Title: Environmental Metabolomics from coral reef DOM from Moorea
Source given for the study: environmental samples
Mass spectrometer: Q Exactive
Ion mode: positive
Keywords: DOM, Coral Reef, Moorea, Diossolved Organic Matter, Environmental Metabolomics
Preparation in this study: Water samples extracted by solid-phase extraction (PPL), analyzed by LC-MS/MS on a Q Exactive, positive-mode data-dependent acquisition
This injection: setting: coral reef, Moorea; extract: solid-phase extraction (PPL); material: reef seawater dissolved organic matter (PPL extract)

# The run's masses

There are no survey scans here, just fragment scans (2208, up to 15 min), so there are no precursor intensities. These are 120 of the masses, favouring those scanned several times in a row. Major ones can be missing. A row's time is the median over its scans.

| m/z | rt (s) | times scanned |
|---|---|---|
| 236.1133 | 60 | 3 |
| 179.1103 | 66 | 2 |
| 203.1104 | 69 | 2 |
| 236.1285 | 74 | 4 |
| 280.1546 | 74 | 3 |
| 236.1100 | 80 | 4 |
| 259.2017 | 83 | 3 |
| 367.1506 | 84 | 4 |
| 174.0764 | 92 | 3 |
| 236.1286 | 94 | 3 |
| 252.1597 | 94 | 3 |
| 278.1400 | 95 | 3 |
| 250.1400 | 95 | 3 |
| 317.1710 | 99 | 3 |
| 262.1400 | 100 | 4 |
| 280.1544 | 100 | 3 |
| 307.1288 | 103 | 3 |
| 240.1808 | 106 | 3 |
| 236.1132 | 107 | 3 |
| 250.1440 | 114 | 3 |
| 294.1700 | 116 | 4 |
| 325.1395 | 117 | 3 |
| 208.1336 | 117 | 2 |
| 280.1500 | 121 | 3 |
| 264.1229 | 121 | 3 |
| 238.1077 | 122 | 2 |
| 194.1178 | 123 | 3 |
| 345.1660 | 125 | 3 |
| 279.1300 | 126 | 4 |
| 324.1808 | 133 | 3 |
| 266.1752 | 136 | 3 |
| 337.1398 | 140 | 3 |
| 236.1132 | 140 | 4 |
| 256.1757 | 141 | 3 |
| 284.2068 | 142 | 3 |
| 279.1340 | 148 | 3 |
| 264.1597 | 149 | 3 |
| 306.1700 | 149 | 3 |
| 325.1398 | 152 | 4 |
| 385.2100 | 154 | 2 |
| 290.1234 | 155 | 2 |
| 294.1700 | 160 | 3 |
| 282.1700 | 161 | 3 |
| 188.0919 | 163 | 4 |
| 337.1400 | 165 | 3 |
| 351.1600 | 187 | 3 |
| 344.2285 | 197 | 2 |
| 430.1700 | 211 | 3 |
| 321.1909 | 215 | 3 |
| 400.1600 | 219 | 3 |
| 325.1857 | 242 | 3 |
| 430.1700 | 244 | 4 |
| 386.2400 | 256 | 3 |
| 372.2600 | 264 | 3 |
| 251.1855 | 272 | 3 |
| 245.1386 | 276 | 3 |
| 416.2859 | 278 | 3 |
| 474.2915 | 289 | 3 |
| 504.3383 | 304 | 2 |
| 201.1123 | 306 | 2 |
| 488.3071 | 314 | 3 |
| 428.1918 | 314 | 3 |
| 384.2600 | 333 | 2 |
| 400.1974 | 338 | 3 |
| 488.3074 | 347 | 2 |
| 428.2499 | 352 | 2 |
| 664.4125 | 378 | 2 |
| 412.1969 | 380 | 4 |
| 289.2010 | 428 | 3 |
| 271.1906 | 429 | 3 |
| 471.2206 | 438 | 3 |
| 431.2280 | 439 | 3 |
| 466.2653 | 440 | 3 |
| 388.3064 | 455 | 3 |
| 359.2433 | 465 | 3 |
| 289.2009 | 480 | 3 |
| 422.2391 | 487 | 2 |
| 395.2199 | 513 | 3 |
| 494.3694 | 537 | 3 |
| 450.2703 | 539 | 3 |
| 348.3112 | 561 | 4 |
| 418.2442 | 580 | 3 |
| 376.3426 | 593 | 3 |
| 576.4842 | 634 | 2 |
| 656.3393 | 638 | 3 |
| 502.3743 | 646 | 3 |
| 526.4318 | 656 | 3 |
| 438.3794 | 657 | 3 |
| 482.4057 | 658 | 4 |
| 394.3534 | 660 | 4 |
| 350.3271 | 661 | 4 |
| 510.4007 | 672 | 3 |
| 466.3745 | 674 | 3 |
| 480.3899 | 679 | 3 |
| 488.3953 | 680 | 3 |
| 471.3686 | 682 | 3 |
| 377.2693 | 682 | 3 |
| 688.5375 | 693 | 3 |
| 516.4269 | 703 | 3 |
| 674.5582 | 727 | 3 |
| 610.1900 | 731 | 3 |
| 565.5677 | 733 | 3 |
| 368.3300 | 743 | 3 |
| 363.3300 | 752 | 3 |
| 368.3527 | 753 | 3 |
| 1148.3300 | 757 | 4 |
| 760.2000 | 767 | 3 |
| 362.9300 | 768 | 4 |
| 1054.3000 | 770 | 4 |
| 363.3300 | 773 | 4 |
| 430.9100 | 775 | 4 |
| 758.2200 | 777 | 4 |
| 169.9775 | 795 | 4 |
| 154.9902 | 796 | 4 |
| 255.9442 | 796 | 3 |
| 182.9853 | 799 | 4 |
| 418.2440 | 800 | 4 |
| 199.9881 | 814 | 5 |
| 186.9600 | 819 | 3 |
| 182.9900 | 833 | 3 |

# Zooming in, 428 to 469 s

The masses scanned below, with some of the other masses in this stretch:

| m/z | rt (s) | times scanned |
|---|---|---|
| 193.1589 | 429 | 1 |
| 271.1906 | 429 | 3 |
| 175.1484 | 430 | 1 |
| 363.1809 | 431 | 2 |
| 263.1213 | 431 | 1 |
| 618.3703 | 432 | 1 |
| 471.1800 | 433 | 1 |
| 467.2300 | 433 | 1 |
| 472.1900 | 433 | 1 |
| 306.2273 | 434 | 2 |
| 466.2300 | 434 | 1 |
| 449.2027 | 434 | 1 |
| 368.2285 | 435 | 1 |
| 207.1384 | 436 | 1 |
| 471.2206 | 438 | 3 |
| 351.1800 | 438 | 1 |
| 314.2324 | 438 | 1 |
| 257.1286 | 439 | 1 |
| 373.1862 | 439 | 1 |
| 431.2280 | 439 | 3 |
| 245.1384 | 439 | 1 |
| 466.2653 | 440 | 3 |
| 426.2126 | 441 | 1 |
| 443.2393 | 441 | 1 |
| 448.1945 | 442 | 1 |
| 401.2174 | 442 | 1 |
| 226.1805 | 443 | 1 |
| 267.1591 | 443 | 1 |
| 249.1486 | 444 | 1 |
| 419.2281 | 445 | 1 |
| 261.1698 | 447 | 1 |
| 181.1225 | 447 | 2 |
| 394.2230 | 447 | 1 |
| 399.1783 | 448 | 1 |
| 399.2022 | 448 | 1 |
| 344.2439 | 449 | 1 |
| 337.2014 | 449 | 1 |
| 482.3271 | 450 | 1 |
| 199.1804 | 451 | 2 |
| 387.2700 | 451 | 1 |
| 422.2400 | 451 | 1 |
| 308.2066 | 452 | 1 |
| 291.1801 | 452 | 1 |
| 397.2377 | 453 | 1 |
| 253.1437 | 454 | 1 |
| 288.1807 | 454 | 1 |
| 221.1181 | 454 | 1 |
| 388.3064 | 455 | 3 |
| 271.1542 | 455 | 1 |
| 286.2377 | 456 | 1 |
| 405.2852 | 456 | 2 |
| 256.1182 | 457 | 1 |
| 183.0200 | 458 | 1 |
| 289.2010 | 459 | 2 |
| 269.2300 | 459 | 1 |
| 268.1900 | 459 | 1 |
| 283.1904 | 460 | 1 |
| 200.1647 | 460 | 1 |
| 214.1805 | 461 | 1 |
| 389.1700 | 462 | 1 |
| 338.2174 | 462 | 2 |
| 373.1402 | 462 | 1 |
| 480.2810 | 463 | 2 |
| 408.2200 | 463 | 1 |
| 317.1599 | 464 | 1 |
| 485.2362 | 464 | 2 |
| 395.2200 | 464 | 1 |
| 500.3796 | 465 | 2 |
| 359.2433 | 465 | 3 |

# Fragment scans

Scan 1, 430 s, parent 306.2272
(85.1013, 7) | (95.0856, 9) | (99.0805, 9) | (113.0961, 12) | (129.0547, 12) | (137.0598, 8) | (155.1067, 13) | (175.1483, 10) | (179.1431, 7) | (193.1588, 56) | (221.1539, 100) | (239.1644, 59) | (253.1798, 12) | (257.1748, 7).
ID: C15H32NO5+; most likely C15H28O5 as [M+NH4]+. No structure assigned. Confidence 0.96.

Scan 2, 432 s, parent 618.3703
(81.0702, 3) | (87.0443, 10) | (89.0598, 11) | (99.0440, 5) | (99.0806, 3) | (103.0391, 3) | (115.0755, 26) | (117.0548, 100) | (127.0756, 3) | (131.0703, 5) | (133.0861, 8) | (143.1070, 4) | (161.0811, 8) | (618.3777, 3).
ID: Assigned product ions: 117.0548 C5H9O3+, 115.0755 C6H11O2+, 89.0598 C4H9O2+, 87.0443 C4H7O2+. C27H56NO14+; most likely C27H52O14 as [M+NH4]+. No structure assigned. Confidence 0.92.
Candidates for C27H52O14 [M+NH4]+, with the chance of each: C=COCCOCCOCCOCCOCCOCCOCCOCCOCCOCCOCCOCC(=O)OC: 0.27; C=COCCOCCOCCOCCOCCOCCOCCOCCOCCOCCOCCOCCC(=O)O: 0.08; CCCC(=O)OCCOCCOCCOCCOCCOCCOCCOCCOCCOCCOCC(=O)OC: 0.05; something else: 0.60

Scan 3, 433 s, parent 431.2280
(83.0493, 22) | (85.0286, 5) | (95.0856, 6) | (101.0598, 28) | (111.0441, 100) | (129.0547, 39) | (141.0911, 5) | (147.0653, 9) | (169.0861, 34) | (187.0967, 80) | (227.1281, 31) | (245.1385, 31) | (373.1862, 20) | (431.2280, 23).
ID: The ion is C21H35O9+. Confidence 0.92.

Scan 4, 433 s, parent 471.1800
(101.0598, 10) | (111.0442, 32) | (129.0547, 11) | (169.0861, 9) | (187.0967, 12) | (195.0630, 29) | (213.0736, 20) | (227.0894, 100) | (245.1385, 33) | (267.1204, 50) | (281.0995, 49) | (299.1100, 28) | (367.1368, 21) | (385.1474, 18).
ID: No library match. Formula: undetermined. Fragments with one fitting formula: 169.0861 C9H13O3+, 129.0547 C6H9O3+, 111.0442 C6H7O2+, 101.0598 C5H9O2+.

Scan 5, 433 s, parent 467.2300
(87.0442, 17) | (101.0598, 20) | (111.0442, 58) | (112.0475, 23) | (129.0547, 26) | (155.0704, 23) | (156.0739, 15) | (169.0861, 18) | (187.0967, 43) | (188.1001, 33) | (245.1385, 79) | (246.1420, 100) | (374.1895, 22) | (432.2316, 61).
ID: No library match. Formula: undetermined. Fragments with one fitting formula: 169.0861 C9H13O3+, 155.0704 C8H11O3+, 129.0547 C6H9O3+, 111.0442 C6H7O2+, 101.0598 C5H9O2+.

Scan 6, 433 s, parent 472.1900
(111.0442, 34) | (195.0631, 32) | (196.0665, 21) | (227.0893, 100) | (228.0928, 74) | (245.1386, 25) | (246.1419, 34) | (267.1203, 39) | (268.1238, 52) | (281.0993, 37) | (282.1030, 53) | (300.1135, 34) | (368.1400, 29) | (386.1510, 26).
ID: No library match. Formula: undetermined. Fragments with one fitting formula: 111.0442 C6H7O2+.

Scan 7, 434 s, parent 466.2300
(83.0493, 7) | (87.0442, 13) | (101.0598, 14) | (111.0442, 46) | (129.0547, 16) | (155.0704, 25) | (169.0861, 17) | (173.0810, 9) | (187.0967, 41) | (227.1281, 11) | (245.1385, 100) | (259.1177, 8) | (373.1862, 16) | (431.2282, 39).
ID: Tentative composition C20H36NO11+. Confidence 0.68.
Candidates for C20H32O11 [M+NH4]+, with the chance of each: CC(O)CC(=O)OC(C)CC(=O)OC(C)CC(=O)OC(C)CC(=O)OC(C)CC(=O)O: 0.36; something else: 0.64

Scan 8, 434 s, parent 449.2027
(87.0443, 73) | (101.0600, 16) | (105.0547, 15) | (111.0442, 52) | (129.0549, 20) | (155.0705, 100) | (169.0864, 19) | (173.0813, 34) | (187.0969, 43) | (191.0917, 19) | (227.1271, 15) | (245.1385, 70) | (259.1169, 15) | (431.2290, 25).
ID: C20H33O11+; most likely C20H32O11 as [M+H]+. No structure assigned. Confidence 0.96.
Candidates for C20H32O11 [M+H]+, with the chance of each: CC(O)CC(=O)OC(C)CC(=O)OC(C)CC(=O)OC(C)CC(=O)OC(C)CC(=O)O: 0.27; something else: 0.73

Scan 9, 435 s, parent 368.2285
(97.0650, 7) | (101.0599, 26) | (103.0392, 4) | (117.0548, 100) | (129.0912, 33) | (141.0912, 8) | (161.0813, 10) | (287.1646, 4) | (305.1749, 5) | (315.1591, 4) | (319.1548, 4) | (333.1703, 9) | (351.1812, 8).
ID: C16H34NO8+; most likely C16H30O8 as [M+NH4]+. No structure assigned. Confidence 0.89.

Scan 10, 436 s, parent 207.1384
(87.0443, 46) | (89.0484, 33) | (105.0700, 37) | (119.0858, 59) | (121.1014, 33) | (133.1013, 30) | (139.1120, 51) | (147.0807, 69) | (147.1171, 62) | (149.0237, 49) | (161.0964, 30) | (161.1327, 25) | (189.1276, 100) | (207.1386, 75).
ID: The ion is C13H19O2+. Confidence 1.00.

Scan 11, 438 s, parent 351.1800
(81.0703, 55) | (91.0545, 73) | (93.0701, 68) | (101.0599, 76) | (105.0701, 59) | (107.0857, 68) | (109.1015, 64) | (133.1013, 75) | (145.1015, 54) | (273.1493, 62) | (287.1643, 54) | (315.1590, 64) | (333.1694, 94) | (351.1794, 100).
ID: C19H27O6+; most likely C19H26O6 as [M+H]+. No structure assigned. Confidence 0.84.

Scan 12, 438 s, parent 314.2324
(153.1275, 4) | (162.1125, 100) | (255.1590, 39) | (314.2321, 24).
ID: Fragments: 255.1590 C14H23O4+, 162.1125 C7H16NO3+. Tentative composition C17H32NO4+. Confidence 0.55.

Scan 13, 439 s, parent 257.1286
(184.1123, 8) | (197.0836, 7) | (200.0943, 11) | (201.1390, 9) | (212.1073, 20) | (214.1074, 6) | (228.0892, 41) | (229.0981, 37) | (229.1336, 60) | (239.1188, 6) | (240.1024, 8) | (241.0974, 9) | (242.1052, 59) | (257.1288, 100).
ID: The ion is C15H17N2O2+. Confidence 1.00.

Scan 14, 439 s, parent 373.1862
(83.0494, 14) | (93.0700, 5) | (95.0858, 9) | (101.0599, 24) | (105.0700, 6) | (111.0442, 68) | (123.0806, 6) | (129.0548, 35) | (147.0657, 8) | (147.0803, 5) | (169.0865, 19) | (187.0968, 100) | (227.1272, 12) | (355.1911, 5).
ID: Peaks explained: 187.0968 C9H15O4+, 169.0865 C9H13O3+, 129.0548 C6H9O3+, 111.0442 C6H7O2+, 101.0599 C5H9O2+, 83.0494 C5H7O+. The ion is C18H29O8+. Confidence 0.96.

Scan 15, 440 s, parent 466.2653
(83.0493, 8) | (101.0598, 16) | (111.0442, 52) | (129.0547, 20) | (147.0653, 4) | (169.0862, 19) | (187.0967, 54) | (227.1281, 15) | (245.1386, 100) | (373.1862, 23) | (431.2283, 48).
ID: C21H40NO10+; most likely C21H36O10 as [M+NH4]+. No structure assigned. Confidence 0.95.

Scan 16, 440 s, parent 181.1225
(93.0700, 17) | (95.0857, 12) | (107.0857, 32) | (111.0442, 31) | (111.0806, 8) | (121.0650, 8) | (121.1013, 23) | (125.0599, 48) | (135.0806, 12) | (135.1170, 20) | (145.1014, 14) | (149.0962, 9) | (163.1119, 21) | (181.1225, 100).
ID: Fragment formulas: 163.1119 C11H15O+, 135.1170 C10H15+, 125.0599 C7H9O2+, 121.1013 C9H13+, 111.0442 C6H7O2+, 107.0857 C8H11+. C11H17O2+; most likely C11H16O2 as [M+H]+. No structure assigned. Confidence 0.82.

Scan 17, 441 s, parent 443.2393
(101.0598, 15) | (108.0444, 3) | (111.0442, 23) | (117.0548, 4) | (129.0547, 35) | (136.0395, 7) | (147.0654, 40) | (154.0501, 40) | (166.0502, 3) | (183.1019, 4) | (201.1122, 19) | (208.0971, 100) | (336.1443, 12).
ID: Tentative composition C21H35N2O8+. This ion alone may not settle the call. Confidence 0.84.

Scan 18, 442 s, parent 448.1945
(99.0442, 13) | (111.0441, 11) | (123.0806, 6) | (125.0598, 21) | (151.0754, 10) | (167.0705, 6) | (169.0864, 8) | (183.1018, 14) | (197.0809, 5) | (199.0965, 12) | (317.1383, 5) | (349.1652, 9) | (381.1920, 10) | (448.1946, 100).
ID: Tentative composition C21H31NNaO8+. This ion alone may not settle the call. Confidence 0.82.

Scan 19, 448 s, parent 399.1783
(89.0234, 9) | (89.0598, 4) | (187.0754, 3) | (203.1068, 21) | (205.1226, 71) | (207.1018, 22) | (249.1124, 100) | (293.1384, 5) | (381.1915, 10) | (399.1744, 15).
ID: Tentative composition C21H28NaO6+. This ion alone may not settle the call. Confidence 0.86.

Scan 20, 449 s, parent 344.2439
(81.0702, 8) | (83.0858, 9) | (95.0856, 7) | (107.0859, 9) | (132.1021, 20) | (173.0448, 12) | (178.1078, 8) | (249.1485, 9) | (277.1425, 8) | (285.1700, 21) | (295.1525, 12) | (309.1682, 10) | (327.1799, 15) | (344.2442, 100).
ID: The ion is C18H34NO5+. This scan alone may not settle the call. Confidence 0.97.

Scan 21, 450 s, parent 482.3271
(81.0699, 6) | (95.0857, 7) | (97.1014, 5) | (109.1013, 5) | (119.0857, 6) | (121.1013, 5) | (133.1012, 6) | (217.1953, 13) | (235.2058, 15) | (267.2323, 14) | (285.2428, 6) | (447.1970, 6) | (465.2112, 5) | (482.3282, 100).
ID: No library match. Candidate ion formulas, none certain: C30H44NO4+, score 0.74. Top candidate: [M+H]+ of C30H43NO4. If C30H44NO4+: fragment formulas: 285.2428 C17H33O3+, 267.2323 C17H31O2+, 235.2058 C16H27O+, 217.1953 C16H25+, 119.0857 C9H11+, 95.0857 C7H11+.

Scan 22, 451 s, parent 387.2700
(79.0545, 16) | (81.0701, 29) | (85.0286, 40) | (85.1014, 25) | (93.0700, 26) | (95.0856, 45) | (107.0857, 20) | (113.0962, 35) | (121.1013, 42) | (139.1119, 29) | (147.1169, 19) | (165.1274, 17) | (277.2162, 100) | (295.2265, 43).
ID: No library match. Formula: undetermined. Fragments with one fitting formula: 121.1013 C9H13+, 113.0962 C7H13O+, 95.0856 C7H11+, 85.0286 C4H5O2+, 81.0701 C6H9+.

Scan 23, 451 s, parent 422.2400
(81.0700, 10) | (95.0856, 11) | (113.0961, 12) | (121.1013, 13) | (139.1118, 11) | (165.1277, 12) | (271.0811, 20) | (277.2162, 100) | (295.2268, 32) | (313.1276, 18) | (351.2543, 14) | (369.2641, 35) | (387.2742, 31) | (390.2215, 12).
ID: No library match. Formula: undetermined. Fragments with one fitting formula: 165.1277 C11H17O+, 139.1118 C9H15O+, 121.1013 C9H13+, 113.0961 C7H13O+, 95.0856 C7H11+.

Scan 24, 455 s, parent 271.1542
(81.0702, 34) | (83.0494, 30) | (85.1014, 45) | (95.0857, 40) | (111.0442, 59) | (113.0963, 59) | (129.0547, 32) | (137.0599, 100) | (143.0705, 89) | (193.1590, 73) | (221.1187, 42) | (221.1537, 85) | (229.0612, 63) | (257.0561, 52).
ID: C14H23O5+; most likely C14H22O5 as [M+H]+. No structure assigned. Confidence 0.86.

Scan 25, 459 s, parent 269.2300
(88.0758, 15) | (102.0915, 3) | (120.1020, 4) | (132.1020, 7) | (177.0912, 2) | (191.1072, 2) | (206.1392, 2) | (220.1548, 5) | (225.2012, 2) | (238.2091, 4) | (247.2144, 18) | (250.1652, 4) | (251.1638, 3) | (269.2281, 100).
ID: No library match. Formula: undetermined. Fragments with one fitting formula: 102.0915 C5H12NO+, 88.0758 C4H10NO+.

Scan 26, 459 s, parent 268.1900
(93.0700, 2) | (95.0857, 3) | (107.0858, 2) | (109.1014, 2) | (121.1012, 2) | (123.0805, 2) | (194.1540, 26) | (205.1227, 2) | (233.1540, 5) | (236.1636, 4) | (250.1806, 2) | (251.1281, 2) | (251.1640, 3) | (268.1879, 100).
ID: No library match. Formula: undetermined. Losses from the precursor: CH4O to 236.1636, H2O + NH3 to 233.1540. Fragments with one fitting formula: 123.0805 C8H11O+, 121.1012 C9H13+, 109.1014 C8H13+, 107.0858 C8H11+, 95.0857 C7H11+.

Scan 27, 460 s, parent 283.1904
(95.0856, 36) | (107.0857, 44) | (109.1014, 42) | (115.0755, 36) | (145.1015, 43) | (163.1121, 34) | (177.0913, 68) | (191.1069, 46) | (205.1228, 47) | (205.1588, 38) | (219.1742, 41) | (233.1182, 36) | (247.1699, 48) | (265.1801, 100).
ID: The ion is C16H27O4+. This scan alone may not settle the call. Confidence 0.92.

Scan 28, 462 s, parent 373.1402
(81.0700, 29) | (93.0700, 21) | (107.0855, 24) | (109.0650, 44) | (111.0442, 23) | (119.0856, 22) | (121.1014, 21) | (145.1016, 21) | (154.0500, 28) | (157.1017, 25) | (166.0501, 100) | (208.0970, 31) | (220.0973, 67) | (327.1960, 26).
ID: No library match. Candidate ion formulas, none certain: C19H21N2O6+, score 0.65. Top candidate: [M+H]+ of C19H20N2O6. Fragments with one fitting formula: 157.1017 C12H13+, 154.0500 C7H8NO3+, 109.0650 C7H9O+, 107.0855 C8H11+, 81.0700 C6H9+.

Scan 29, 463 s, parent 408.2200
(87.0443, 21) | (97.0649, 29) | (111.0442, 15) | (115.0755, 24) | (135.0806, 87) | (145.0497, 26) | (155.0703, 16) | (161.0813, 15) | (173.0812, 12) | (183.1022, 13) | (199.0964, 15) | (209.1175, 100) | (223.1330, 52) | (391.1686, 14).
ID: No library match. Candidate ion formulas, none certain: C22H34NO4S+, score 0.12. Fragments with one fitting formula: 145.0497 C6H9O4+, 135.0806 C9H11O+, 115.0755 C6H11O2+, 97.0649 C6H9O+, 87.0443 C4H7O2+.

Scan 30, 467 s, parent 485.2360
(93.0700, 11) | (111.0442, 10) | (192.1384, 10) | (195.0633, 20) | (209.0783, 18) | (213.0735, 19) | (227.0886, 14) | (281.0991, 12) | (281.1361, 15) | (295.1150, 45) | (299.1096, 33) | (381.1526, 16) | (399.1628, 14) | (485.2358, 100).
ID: C22H38NaO10+; most likely C22H38O10 as [M+Na]+. No structure assigned. This ion alone may not settle the call. Confidence 0.93.

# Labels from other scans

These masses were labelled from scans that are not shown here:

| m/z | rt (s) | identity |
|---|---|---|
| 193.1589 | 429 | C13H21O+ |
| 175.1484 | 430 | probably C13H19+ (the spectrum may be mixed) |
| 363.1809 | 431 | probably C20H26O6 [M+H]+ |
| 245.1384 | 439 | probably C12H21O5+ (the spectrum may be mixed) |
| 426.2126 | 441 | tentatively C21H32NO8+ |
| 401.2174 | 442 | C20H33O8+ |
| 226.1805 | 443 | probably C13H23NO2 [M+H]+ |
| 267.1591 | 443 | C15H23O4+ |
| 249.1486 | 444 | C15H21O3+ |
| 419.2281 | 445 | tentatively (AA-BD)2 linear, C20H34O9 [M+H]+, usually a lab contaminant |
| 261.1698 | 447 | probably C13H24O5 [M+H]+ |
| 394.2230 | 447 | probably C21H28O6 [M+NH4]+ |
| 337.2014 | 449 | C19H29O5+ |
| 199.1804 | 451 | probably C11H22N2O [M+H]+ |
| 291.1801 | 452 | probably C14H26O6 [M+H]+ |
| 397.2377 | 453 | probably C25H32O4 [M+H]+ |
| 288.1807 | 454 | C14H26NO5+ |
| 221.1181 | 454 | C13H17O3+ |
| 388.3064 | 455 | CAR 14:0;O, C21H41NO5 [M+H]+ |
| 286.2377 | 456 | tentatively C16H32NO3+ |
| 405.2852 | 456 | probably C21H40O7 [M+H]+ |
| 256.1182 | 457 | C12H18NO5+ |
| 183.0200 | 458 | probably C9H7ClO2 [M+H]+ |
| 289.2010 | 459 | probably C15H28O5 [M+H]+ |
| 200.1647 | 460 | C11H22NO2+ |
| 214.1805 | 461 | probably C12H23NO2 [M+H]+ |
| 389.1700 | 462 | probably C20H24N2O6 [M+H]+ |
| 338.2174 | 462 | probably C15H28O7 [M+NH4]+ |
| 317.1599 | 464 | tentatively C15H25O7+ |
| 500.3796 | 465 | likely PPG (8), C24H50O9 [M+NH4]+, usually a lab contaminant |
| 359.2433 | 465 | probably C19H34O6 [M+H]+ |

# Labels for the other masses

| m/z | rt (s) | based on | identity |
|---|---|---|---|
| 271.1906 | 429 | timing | probably [M+H-H2O]+ of the molecule that gives 306.2273 (C15H28O5) |
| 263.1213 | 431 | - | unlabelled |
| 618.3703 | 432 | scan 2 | probably C27H52O14 [M+NH4]+, in a PEG-type series, so probably a contaminant |
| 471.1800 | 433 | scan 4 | unlabelled |
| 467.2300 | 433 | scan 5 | unlabelled |
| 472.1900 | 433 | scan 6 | unlabelled |
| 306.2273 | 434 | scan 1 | probably C15H28O5 [M+NH4]+ |
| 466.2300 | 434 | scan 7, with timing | probably [M+NH4]+ of the molecule that gives 449.2027 (C20H32O11) |
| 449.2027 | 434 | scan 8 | probably C20H32O11 [M+H]+ |
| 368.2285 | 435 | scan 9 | probably C16H30O8 [M+NH4]+ |
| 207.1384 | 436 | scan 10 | C13H19O2+ |
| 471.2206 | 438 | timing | probably [M+Na]+ of the molecule that gives 466.2653 (C21H36O10) |
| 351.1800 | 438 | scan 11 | probably C19H26O6 [M+H]+ |
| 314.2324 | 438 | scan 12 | tentatively C17H32NO4+ |
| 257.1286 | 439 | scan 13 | C15H17N2O2+ |
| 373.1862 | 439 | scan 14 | C18H29O8+ |
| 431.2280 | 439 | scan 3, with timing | probably [M+H-H2O]+ of the molecule that gives 466.2653 (C21H36O10) |
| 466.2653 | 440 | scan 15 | probably C21H36O10 [M+NH4]+ |
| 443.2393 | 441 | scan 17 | tentatively C21H35N2O8+ |
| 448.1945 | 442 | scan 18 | tentatively C21H31NNaO8+ |
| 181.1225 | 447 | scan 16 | probably C11H16O2 [M+H]+ |
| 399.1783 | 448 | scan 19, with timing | probably [M+Na]+ of the molecule that gives 394.2230 (C21H28O6) |
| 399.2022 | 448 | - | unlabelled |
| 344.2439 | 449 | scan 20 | probably C18H34NO5+ |
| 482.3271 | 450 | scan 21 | unlabelled |
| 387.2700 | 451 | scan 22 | unlabelled |
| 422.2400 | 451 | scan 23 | unlabelled |
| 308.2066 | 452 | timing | probably [M+NH4]+ of the molecule that gives 291.1801 (C14H26O6) |
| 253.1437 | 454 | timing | probably [M+H-H2O]+ of the molecule that gives 271.1542 (C14H22O5) |
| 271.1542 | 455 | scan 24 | probably C14H22O5 [M+H]+ |
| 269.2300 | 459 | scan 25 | unlabelled |
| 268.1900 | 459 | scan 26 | unlabelled |
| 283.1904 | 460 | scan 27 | probably C16H27O4+ |
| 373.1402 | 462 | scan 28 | unlabelled |
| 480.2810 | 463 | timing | probably [M+NH4]+ of the molecule that gives 485.2362 (C22H38O10) |
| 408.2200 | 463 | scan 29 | unlabelled |
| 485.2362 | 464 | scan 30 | probably C22H38O10 [M+Na]+ |
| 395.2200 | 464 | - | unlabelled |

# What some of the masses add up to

- At 434 s, 2 masses probably come from one molecule, C15H28O5: 306.2273 [M+NH4]+ and 271.1906 [M+H-H2O]+.
- At 434 s, 2 masses probably come from one molecule, C20H32O11: 449.2027 [M+H]+ and 466.2300 [M+NH4]+.
- At 440 s, 3 masses probably come from one molecule, C21H36O10: 466.2653 [M+NH4]+, 471.2206 [M+Na]+ and 431.2280 [M+H-H2O]+.
- At 447 s, 2 masses probably come from one molecule, C21H28O6: 394.2230 [M+NH4]+ and 399.1783 [M+Na]+.
- At 452 s, 2 masses probably come from one molecule, C14H26O6: 291.1801 [M+H]+ and 308.2066 [M+NH4]+.
- At 455 s, 2 masses probably come from one molecule, C14H22O5: 271.1542 [M+H]+ and 253.1437 [M+H-H2O]+.
- At 464 s, 2 masses probably come from one molecule, C22H38O10: 485.2362 [M+Na]+ and 480.2810 [M+NH4]+.